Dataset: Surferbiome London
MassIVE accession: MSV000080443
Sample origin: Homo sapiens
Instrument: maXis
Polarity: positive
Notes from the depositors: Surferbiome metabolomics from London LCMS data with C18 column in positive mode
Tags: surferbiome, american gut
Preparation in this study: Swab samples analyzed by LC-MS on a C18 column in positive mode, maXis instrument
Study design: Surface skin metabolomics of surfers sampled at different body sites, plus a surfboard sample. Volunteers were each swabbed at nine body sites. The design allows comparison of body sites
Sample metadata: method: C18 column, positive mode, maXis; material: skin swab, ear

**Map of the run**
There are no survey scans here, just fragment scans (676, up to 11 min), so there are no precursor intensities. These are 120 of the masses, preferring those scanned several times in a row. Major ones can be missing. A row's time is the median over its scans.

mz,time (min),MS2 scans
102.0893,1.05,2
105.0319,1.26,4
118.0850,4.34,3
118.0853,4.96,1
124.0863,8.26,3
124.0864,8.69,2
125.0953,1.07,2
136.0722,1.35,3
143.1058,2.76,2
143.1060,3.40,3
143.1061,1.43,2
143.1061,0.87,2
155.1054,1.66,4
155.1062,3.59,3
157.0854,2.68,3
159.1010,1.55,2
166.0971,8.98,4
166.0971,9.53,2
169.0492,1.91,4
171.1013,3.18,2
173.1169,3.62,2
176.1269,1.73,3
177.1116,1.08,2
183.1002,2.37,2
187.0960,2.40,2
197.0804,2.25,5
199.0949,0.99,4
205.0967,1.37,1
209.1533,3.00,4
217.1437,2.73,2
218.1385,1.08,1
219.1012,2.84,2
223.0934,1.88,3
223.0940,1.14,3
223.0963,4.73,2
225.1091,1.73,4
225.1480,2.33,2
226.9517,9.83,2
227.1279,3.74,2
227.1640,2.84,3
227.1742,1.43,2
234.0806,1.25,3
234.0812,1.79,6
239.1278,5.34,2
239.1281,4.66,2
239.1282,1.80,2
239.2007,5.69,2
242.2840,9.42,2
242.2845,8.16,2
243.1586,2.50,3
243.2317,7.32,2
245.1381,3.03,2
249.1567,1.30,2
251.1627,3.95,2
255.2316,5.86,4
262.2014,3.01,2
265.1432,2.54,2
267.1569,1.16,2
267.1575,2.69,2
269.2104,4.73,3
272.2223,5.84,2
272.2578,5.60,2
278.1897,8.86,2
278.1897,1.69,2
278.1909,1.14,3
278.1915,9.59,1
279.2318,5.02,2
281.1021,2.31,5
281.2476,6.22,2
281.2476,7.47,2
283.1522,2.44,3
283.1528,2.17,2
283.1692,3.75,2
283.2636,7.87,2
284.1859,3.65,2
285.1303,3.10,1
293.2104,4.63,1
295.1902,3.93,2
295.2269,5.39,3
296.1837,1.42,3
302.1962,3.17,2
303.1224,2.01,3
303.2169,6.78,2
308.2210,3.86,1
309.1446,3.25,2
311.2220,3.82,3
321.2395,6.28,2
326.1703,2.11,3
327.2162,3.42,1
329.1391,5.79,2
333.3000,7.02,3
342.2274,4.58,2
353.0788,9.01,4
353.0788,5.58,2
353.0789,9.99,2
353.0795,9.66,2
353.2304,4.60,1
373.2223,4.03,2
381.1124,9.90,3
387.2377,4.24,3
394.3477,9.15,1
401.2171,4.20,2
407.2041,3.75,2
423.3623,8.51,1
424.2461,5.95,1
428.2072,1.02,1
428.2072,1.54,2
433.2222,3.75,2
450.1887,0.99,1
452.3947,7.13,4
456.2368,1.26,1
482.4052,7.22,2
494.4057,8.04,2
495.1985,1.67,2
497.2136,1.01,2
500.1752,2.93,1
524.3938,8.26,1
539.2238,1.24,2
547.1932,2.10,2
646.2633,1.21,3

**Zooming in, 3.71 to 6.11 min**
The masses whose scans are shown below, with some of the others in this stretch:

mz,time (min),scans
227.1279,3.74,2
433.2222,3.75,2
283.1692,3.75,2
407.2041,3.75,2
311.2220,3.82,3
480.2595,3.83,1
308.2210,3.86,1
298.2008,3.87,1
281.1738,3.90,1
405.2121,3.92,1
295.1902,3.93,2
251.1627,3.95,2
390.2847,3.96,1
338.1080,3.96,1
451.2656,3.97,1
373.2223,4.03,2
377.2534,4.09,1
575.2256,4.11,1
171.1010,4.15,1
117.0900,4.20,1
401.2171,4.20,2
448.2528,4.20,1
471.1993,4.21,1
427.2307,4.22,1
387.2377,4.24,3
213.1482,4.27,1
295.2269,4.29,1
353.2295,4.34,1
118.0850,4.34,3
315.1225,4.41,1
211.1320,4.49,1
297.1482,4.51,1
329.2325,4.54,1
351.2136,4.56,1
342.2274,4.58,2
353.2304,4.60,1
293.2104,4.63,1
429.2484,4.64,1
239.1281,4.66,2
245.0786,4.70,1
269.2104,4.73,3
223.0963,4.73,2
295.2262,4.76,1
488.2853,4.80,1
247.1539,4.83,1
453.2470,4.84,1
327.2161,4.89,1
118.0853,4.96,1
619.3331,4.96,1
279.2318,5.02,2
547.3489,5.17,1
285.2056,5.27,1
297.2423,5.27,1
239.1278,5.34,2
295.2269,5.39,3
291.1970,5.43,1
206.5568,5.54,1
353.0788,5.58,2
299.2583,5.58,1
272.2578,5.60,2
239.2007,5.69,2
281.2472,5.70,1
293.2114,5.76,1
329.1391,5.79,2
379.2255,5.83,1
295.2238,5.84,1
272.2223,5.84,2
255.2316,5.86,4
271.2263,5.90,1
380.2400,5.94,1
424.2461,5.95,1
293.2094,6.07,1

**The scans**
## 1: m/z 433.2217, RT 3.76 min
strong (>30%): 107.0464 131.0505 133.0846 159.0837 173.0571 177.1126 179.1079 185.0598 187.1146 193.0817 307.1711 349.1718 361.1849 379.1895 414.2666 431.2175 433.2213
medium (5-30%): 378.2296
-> Tentative composition C24H33O7+. This scan alone may not settle the call. Some main peaks are unassigned, so the spectrum may be mixed.

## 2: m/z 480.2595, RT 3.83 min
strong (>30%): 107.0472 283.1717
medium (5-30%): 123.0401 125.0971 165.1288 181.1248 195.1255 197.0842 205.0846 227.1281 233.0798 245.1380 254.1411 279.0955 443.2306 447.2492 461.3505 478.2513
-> Tentative composition C25H38NO8+.

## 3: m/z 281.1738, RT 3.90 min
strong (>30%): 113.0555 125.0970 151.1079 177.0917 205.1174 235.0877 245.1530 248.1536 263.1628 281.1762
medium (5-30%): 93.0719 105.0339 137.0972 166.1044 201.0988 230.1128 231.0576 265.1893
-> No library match. Formula: undetermined. Neutral losses: H2O to 263.1628.

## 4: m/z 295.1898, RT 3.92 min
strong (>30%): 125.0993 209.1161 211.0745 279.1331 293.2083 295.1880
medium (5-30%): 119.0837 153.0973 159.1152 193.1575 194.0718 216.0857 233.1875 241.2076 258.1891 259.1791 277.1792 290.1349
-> Ion formula C17H27O4+; adduct and structure open. This scan alone may not settle the call. Some main peaks are unassigned, so the spectrum may be mixed.

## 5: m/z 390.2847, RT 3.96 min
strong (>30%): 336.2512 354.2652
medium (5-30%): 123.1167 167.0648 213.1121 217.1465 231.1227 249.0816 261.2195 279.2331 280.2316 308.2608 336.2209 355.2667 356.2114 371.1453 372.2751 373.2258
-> Ion formula C20H40NO6+; adduct and structure open. This scan alone may not settle the call.

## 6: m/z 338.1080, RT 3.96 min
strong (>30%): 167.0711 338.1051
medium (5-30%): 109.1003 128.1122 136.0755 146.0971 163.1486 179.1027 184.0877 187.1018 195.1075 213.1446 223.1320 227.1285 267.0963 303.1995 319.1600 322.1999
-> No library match. Formula: undetermined. Low-mass fragments fit 136.0755 C8H10NO+, 109.1003 C8H13+.

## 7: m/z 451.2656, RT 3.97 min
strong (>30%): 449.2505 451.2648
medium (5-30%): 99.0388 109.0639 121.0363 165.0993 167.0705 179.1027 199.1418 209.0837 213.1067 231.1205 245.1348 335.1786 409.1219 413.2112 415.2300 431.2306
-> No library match. Formula: undetermined. Low-mass fragments fit 167.0705 C9H11O3+.

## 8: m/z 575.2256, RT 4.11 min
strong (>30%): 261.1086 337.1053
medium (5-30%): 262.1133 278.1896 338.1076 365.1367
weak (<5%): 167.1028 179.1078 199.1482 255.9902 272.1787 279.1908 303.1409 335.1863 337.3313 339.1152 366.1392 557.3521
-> Tentative composition C31H36NaO9+. Confidence 0.60.
Peak formulas, by exact mass: 167.1028 = C8H16NaO2+; 261.1086 = C13H18NaO4+

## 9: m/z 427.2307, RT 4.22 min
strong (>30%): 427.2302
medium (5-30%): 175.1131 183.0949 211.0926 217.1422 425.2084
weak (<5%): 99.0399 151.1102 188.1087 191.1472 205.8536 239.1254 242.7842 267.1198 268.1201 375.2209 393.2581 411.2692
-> Ion formula C20H36NaO8+; adduct and structure open. Another ion of the same compound would help confirm this.

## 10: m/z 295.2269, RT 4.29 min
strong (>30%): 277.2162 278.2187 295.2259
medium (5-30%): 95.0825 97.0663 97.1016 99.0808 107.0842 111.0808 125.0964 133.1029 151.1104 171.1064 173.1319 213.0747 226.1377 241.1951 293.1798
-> Ion formula C18H31O3+; adduct and structure open. Some main peaks are unassigned, so the spectrum may be mixed.

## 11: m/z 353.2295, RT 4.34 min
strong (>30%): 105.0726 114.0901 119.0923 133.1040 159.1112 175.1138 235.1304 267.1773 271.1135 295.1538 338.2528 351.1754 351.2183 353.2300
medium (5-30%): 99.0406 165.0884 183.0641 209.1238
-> Tentative composition C18H34NaO5+. Another ion of the same compound would help confirm this.

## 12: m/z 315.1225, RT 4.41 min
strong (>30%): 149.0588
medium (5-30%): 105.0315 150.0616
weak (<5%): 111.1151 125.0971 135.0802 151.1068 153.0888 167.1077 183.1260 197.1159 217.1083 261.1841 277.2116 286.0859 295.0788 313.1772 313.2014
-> Likely Diethylene glycol dibenzoate, O=C(OCCOCCOC(=O)c1ccccc1)c1ccccc1 (C18H18O5, [M+H]+). This scan alone may not settle the call. Confidence 0.82.
Chance of each structure for C18H18O5 [M+H]+: 82% Diethylene glycol dibenzoate, O=C(OCCOCCOC(=O)c1ccccc1)c1ccccc1; 18% none of these
Peak formulas, by exact mass: 149.0588 = C9H9O2+ loss of C9H10O3

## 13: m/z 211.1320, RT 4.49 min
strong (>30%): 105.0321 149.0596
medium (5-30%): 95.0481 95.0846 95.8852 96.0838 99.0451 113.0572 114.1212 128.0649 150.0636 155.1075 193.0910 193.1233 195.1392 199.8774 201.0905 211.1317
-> C12H19O3+; most likely C12H18O3 as [M+H]+. No structure assigned. This scan alone may not settle the call. Confidence 0.92.
Peak formulas, by exact mass: 95.0481 = C6H7O+ loss of C6H12O2; 95.0846 = C7H11+ loss of C5H8O3; 105.0321 = C7H5O+; 149.0596 = C9H9O2+; 211.1317 = precursor

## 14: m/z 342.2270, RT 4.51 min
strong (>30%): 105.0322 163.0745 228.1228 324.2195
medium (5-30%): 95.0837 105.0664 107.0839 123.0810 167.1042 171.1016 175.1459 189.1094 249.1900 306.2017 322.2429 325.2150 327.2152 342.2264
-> Tentative composition C18H32NO5+. Confidence 0.81.
Peak formulas, by exact mass: 105.0322 = C7H5O+; 163.0745 = C10H11O2+; 171.1016 = C9H15O3+ loss of C9H17NO2; 228.1228 = C11H18NO4+ loss of C7H14O; 342.2264 = precursor

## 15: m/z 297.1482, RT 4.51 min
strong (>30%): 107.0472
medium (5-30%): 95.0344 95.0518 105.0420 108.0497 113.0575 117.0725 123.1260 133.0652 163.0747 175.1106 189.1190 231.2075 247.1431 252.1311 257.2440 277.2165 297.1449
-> Tentative composition C19H21O3+. Some main peaks are unassigned, so the spectrum may be mixed.

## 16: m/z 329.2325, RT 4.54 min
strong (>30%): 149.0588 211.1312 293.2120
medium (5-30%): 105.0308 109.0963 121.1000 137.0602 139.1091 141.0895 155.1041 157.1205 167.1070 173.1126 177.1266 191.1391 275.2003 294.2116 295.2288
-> Ion formula C18H33O5+; adduct and structure open.

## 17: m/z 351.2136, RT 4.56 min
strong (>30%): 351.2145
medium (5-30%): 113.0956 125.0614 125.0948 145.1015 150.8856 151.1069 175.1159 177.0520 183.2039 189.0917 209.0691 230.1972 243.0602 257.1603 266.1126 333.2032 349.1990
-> Tentative composition C18H32NaO5+. Another ion of the same compound would help confirm this.

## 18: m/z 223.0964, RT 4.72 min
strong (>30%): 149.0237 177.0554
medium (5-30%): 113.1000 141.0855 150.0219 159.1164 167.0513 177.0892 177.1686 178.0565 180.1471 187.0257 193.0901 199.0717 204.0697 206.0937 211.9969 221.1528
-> [M+H]+ of C12H14O4; best candidate, uncertain: Diethyl phthalate, CCOC(=O)c1ccccc1C(=O)OCC. Confidence 0.62. Likely class: Benzene and substituted derivatives.
Chance of each structure for C12H14O4 [M+H]+: 62% Diethyl phthalate, CCOC(=O)c1ccccc1C(=O)OCC; 38% none of these
Peak formulas, by exact mass: 149.0237 = C8H5O3+ loss of C4H10O; 177.0892 = C11H13O2+ loss of CH2O2

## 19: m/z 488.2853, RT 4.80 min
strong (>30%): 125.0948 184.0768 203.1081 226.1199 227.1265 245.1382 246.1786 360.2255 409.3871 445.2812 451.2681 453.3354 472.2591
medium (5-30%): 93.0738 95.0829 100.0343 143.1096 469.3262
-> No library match. Formula: undetermined.

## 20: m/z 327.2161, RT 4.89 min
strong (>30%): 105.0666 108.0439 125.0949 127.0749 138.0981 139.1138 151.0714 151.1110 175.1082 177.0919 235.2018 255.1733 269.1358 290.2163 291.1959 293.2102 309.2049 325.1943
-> Tentative composition C18H31O5+. Some main peaks are unassigned, so the spectrum may be mixed.

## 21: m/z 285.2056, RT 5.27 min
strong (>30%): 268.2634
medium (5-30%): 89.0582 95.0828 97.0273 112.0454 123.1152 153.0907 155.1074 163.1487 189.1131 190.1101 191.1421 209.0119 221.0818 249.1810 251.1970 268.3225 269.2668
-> Tentative composition C16H29O4+. Some main peaks are unassigned, so the spectrum may be mixed.

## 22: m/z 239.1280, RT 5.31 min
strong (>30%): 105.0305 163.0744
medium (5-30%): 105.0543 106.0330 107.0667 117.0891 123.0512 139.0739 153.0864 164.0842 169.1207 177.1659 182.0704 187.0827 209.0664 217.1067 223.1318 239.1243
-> Tentative composition C13H19O4+.

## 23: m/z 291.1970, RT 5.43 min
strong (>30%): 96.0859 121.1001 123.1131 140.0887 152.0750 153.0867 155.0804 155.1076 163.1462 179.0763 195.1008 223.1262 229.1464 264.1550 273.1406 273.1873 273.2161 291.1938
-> Tentative composition C18H27O3+. This scan alone may not settle the call. Some main peaks are unassigned, so the spectrum may be mixed.

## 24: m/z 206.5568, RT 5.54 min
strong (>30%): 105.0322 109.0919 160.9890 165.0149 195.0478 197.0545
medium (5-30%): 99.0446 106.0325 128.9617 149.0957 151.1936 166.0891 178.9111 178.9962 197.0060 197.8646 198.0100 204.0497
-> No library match. Formula: undetermined.

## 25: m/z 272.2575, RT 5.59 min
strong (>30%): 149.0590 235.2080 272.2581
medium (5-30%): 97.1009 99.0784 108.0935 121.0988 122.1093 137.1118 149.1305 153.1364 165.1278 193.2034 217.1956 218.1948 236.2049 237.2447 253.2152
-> Tentative composition C16H34NO2+. This scan alone may not settle the call.

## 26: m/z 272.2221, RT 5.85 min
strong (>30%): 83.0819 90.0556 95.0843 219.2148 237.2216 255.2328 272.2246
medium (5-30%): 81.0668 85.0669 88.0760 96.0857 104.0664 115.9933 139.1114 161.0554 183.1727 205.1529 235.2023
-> Ion formula C15H30NO3+; adduct and structure open. Some main peaks are unassigned, so the spectrum may be mixed.

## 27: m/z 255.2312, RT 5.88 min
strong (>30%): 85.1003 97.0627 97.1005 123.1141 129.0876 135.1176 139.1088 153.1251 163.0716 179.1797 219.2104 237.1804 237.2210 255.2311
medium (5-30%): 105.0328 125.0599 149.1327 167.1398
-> Ion formula C16H31O2+; adduct and structure open. Some main peaks are unassigned, so the spectrum may be mixed.

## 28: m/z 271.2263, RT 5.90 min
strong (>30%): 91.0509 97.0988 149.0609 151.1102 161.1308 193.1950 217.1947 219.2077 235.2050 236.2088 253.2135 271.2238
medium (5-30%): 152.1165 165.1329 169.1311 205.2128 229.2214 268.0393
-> Ion formula C16H31O3+; adduct and structure open.

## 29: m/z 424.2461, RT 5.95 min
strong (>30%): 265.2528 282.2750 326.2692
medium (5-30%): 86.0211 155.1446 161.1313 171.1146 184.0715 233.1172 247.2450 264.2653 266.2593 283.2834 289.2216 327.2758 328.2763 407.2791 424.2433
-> C19H39NO7P+; most likely C19H38NO7P as [M+H]+. No structure assigned.

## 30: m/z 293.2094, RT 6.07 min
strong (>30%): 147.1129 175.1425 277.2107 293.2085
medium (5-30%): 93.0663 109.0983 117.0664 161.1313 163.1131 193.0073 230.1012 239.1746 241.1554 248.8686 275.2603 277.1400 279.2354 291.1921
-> Tentative composition C16H30NaO3+. Another ion of the same compound would help confirm this. Some main peaks are unassigned, so the spectrum may be mixed.

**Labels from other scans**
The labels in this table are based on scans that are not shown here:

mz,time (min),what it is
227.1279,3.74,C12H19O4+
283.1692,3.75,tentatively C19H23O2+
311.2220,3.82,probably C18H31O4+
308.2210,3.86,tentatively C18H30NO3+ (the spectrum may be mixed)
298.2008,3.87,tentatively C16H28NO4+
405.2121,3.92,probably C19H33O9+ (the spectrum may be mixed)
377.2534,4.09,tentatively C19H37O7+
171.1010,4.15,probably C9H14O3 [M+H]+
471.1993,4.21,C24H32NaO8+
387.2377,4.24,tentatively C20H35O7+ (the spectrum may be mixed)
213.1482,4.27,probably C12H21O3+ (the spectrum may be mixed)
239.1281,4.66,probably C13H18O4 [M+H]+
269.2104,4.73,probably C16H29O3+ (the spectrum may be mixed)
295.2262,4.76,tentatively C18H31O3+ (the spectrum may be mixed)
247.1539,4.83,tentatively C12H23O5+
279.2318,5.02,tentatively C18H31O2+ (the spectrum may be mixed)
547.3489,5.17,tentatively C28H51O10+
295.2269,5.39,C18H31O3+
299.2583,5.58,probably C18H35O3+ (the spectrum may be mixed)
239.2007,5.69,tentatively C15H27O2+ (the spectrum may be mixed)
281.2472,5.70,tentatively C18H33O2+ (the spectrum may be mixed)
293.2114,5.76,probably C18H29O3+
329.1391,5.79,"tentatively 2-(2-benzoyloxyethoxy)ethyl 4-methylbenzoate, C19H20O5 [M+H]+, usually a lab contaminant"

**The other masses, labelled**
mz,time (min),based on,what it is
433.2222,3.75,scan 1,tentatively C24H33O7+ (the spectrum may be mixed)
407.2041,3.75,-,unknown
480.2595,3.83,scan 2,tentatively C25H38NO8+
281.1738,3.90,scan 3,unknown
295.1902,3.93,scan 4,probably C17H27O4+ (the spectrum may be mixed)
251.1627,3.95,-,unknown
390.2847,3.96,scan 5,probably C20H40NO6+
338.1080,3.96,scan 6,unknown
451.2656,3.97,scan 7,unknown
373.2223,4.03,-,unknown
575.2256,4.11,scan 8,tentatively C31H36NaO9+
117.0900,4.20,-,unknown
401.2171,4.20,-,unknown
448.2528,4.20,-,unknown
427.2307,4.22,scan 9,probably C20H36NaO8+
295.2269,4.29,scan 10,probably C18H31O3+ (the spectrum may be mixed)
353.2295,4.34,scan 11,tentatively C18H34NaO5+
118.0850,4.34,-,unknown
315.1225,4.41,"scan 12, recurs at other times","likely Diethylene glycol dibenzoate, C18H18O5 [M+H]+, usually a lab contaminant (perhaps background, or a peak's tail)"
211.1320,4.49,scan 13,probably C12H18O3 [M+H]+
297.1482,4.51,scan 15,tentatively C19H21O3+ (the spectrum may be mixed)
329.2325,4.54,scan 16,probably C18H33O5+
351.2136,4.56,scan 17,tentatively C18H32NaO5+
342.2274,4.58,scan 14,tentatively C18H32NO5+
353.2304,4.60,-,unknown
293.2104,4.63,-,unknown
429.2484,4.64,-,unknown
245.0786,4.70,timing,"probably [M+Na]+ of the molecule that gives 223.0963 (tentatively Diethyl phthalate), usually a lab contaminant"
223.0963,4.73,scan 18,"tentatively Diethyl phthalate, C12H14O4 [M+H]+, usually a lab contaminant"
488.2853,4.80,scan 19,unknown
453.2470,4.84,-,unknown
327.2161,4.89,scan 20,tentatively C18H31O5+ (the spectrum may be mixed)
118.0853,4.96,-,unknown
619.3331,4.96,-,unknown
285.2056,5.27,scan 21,tentatively C16H29O4+ (the spectrum may be mixed)
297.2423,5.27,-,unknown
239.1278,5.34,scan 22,tentatively C13H19O4+
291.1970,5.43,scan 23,tentatively C18H27O3+ (the spectrum may be mixed)
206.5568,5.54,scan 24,unknown
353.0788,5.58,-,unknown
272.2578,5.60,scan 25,tentatively C16H34NO2+
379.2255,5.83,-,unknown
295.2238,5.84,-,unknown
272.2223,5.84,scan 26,probably C15H30NO3+ (the spectrum may be mixed)
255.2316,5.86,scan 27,probably C16H31O2+ (the spectrum may be mixed)
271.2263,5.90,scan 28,probably C16H31O3+
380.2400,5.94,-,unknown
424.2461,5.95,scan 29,probably C19H38NO7P [M+H]+
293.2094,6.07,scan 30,tentatively C16H30NaO3+ (the spectrum may be mixed)

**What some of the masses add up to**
- At 4.73 min, 2 masses probably come from one molecule, tentatively Diethyl phthalate (C12H14O4), usually a lab contaminant: 223.0963 [M+H]+ and 245.0786 [M+Na]+.